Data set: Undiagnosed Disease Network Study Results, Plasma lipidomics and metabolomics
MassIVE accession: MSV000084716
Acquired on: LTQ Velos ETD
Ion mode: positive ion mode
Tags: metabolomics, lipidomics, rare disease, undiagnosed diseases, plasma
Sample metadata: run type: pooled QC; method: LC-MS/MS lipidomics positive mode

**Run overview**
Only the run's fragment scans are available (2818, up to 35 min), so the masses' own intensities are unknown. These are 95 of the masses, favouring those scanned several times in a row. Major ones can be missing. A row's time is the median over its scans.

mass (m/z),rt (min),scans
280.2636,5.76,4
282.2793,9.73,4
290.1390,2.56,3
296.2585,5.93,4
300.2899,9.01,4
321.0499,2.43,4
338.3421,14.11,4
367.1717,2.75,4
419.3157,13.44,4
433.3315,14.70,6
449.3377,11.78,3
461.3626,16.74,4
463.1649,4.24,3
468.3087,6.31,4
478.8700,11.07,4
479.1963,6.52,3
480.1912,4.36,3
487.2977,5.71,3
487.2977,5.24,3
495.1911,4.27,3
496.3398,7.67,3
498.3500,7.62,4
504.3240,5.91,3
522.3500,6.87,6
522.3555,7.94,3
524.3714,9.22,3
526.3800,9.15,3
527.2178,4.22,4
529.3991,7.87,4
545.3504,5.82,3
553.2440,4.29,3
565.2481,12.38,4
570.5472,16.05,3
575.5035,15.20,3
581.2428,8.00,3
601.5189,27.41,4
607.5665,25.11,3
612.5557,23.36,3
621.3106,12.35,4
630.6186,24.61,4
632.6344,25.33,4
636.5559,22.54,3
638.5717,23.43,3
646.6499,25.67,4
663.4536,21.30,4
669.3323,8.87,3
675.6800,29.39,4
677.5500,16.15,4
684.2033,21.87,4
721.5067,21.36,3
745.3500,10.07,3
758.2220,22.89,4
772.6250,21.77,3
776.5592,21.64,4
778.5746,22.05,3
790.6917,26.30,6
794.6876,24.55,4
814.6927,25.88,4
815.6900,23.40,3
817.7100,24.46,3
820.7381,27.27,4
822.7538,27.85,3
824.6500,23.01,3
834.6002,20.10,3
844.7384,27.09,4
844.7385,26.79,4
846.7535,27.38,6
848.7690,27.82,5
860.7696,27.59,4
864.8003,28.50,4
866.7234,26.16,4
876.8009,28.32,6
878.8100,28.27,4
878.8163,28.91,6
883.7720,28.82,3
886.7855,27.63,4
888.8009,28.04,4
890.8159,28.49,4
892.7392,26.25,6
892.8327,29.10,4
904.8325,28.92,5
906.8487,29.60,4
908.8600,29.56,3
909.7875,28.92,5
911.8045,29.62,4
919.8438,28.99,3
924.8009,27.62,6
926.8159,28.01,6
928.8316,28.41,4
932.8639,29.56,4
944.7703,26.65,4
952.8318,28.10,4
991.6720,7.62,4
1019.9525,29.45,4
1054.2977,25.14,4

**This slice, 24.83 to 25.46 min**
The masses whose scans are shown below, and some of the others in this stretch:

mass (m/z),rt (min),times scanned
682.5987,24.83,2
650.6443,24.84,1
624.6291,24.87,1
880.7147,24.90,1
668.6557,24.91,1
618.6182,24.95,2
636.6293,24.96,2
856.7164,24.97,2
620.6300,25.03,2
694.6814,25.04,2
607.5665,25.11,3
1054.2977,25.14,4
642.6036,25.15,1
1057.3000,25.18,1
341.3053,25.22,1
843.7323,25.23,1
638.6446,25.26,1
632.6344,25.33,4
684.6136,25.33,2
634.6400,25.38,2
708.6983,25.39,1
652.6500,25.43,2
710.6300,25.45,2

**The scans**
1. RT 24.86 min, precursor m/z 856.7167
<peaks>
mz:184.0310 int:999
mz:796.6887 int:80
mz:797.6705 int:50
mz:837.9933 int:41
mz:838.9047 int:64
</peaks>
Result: Ion C50H99NO7P+, likely [M+H]+ of C50H98NO7P; structure open. A better scan would help confirm this. (p = 0.74)

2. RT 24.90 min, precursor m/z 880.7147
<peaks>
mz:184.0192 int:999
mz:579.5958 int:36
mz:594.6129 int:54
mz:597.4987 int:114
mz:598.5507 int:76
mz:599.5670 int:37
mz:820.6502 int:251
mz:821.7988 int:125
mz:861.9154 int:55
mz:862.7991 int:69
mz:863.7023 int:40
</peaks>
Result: Best ion formula, uncertain: C52H99NO7P+. A better scan would help confirm this.

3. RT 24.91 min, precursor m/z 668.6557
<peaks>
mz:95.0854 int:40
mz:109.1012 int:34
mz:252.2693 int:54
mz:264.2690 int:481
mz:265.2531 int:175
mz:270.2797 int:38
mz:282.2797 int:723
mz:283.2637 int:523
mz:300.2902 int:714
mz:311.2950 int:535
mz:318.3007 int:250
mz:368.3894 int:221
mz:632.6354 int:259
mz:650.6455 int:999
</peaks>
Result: Likely the lipid Cer 42:0;O3 (C42H85NO4, [M+H]+). (p = 0.75).
Assigned peaks: 95.0854 C7H11+ | 252.2693 C17H34N+ | 264.2690 C18H34N+ | 265.2531 C18H33O+ | 282.2797 C18H36NO+ | 283.2637 C18H35O2+ | 300.2902 C18H38NO2+ | 311.2950 C20H39O2+ | 318.3007 C18H40NO3+ | 368.3894 C24H50NO+ | 632.6354 C42H82NO2+ (2 H2O lost) | 650.6455 C42H84NO3+ (H2O lost)

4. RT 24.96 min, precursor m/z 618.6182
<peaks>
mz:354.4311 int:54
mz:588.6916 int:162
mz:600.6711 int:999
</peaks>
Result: Reads as inorganic or metal-containing ion. A better scan would help confirm this. (p = 0.78)

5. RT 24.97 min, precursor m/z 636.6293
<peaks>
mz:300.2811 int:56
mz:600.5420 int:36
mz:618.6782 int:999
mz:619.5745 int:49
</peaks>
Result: Ion formula C41H82NO3+; adduct and structure open. A better scan would help confirm this. Much of the strong signal is not assigned to this ion.

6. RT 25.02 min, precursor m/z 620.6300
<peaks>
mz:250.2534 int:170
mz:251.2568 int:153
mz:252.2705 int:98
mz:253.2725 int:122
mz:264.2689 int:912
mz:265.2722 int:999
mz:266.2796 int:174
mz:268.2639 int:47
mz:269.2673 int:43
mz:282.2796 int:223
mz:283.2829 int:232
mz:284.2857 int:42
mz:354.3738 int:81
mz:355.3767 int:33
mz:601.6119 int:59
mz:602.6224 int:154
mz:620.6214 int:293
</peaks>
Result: Reads as inorganic or metal-containing ion. A better scan would help confirm this. (p = 0.78)

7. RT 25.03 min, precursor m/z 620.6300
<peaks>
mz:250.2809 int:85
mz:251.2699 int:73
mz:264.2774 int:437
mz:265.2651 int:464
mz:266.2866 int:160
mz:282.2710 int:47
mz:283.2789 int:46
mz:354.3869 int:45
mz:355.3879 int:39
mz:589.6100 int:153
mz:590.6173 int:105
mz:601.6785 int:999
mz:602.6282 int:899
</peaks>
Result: Reads as inorganic or metal-containing ion. A better scan would help confirm this. (p = 0.78)

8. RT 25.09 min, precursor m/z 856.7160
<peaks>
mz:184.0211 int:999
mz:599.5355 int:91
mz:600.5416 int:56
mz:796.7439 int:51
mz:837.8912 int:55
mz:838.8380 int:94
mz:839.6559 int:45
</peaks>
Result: Best ion formula, uncertain: C50H99NO7P+. A better scan would help confirm this.

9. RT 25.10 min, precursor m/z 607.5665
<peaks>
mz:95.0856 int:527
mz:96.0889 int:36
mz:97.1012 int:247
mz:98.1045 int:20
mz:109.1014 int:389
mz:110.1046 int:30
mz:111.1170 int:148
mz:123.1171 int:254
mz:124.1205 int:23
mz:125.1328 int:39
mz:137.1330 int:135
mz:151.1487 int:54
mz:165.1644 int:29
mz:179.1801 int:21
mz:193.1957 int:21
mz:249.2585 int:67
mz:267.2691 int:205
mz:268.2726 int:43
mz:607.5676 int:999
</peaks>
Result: Ion formula C39H75O4+; adduct and structure open. (p = 1.00). Class: Glycerolipids.
Assigned peaks: 95.0856 C7H11+ | 97.1012 C7H13+ | 109.1014 C8H13+ | 111.1170 C8H15+ | 123.1171 C9H15+ | 125.1328 C9H17+ | 137.1330 C10H17+ | 151.1487 C11H19+ | 165.1644 C12H21+ | 249.2585 C18H33+ | 267.2691 C18H35O+ | 607.5676 precursor

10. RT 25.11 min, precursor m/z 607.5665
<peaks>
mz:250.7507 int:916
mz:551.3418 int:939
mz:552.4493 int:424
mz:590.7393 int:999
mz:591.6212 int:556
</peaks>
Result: Ion formula C39H75O4+; adduct and structure open. A better scan would help confirm this.

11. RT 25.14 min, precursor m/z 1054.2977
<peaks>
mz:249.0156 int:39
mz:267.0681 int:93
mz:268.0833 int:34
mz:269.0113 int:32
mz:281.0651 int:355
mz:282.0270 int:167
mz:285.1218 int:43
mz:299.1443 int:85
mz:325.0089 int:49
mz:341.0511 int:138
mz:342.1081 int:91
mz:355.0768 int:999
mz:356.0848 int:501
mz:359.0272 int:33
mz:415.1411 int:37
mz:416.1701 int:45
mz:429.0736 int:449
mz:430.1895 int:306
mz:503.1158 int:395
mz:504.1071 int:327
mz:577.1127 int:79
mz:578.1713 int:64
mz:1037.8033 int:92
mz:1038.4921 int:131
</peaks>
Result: Reads as siloxane background ion. A better scan would help confirm this. (p = 0.93)

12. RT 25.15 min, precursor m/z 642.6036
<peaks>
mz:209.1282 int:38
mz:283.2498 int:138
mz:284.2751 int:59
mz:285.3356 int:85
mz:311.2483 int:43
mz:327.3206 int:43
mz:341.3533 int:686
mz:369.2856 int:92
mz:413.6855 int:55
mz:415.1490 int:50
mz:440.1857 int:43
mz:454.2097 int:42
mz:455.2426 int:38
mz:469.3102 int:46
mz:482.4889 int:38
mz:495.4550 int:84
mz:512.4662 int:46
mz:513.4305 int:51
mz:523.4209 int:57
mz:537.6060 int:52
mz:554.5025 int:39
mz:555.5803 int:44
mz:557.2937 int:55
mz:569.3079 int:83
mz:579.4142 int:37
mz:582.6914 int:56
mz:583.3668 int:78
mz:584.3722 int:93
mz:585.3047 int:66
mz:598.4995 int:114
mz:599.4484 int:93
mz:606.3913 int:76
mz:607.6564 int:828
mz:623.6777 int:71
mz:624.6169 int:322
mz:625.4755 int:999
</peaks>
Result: Best ion formula, uncertain: C39H80NO5+. Much of the strong signal is not assigned to this ion.

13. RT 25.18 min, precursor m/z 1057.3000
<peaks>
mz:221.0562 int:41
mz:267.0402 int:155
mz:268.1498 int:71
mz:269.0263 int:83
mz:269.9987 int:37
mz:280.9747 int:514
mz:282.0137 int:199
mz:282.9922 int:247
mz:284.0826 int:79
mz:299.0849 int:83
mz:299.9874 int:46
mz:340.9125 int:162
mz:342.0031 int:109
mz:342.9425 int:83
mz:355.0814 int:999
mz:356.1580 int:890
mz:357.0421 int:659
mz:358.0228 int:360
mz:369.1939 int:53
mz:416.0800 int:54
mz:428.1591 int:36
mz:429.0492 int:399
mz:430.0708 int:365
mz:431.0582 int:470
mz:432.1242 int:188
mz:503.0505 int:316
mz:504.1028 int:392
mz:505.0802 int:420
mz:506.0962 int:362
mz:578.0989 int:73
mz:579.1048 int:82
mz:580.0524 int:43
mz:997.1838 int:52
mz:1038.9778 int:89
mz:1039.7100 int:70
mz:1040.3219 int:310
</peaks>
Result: Reads as siloxane background ion. A better scan would help confirm this. (p = 0.85)

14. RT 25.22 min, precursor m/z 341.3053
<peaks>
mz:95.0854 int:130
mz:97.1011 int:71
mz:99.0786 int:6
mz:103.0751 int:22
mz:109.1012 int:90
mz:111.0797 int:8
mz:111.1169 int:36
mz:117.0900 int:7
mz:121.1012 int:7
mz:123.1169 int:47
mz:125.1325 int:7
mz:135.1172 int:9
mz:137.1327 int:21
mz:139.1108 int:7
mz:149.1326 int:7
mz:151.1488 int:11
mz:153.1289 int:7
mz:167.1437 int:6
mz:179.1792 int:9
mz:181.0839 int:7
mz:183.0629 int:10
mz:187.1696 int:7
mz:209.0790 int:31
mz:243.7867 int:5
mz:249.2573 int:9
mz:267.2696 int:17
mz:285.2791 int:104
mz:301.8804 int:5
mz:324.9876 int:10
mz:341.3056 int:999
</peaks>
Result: Tentatively the lipid MG 18:0 (C21H42O4, [M+H-H2O]+). (p = 0.52).
Assigned peaks: 95.0854 C7H11+ | 97.1011 C7H13+ | 103.0751 C5H11O2+ | 109.1012 C8H13+ | 111.0797 C7H11O+ | 111.1169 C8H15+ | 121.1012 C9H13+ | 123.1169 C9H15+ | 125.1325 C9H17+ | 135.1172 C10H15+ | 137.1327 C10H17+ | 149.1326 C11H17+ | 151.1488 C11H19+ | 167.1437 C11H19O+ | 179.1792 C13H23+ | 187.1696 C11H23O2+ | 249.2573 C18H33+ (C3H8O3 lost) | 285.2791 C18H37O2+ (C3H4O lost) | 341.3056 precursor

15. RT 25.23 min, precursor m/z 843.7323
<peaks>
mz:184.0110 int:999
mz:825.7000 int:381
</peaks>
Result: Best ion formula, uncertain: C49H100N2O6P+. A better scan would help confirm this.

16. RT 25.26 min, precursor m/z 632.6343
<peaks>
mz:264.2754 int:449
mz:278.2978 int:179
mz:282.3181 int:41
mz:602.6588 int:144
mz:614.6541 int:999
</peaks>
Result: Ion formula C42H82NO2+; adduct and structure open. This ion alone may not settle the call. Much of the strong signal is not assigned to this ion.

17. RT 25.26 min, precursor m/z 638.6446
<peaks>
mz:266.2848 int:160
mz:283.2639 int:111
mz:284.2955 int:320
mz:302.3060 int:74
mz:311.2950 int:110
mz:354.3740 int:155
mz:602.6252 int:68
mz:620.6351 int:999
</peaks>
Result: Likely the lipid Cer 41:0;O2 (C41H83NO3, [M+H]+). (p = 0.82).
Assigned peaks: 266.2848 C18H36N+ | 283.2639 C18H35O2+ | 284.2955 C18H38NO+ | 302.3060 C18H40NO2+ | 311.2950 C20H39O2+ | 354.3740 C23H48NO+ | 602.6252 C41H80NO+ (2 H2O lost) | 620.6351 C41H82NO2+ (H2O lost)

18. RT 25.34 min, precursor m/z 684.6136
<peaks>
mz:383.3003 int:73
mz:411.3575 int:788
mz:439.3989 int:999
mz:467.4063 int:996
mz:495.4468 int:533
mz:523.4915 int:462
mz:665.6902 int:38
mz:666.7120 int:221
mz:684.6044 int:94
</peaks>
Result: Best ion formula, uncertain: C41H82NO6+. A better scan would help confirm this.

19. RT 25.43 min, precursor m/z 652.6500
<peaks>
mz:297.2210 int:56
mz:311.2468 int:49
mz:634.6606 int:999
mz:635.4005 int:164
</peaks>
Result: Reads as inorganic or metal-containing ion. (p = 0.80)

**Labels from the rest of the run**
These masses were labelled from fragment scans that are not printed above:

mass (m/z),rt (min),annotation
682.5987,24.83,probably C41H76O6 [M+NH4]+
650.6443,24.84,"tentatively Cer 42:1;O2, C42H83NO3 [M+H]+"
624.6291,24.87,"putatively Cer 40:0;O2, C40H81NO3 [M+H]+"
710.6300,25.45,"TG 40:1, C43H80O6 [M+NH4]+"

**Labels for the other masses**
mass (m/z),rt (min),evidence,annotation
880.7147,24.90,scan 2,tentatively C52H99NO7P+
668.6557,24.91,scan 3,"likely Cer 42:0;O3, C42H85NO4 [M+H]+"
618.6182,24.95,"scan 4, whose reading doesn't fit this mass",unlabelled
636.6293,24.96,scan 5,probably C41H82NO3+ (the spectrum may be mixed)
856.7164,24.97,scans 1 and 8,probably C50H98NO7P [M+H]+
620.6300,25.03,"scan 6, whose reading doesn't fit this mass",unlabelled
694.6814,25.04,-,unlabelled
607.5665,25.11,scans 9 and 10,C39H75O4+
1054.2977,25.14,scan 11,probably a siloxane background ion
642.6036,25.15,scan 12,tentatively C39H80NO5+ (the spectrum may be mixed)
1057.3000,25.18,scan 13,probably a siloxane background ion
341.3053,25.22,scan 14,"tentatively MG 18:0, C21H42O4 [M+H-H2O]+"
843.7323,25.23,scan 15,tentatively C49H100N2O6P+
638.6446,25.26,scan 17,"likely Cer 41:0;O2, C41H83NO3 [M+H]+"
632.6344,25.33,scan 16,probably C42H82NO2+ (the spectrum may be mixed)
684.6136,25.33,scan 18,tentatively C41H82NO6+
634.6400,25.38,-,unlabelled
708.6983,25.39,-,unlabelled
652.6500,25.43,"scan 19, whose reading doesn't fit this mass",unlabelled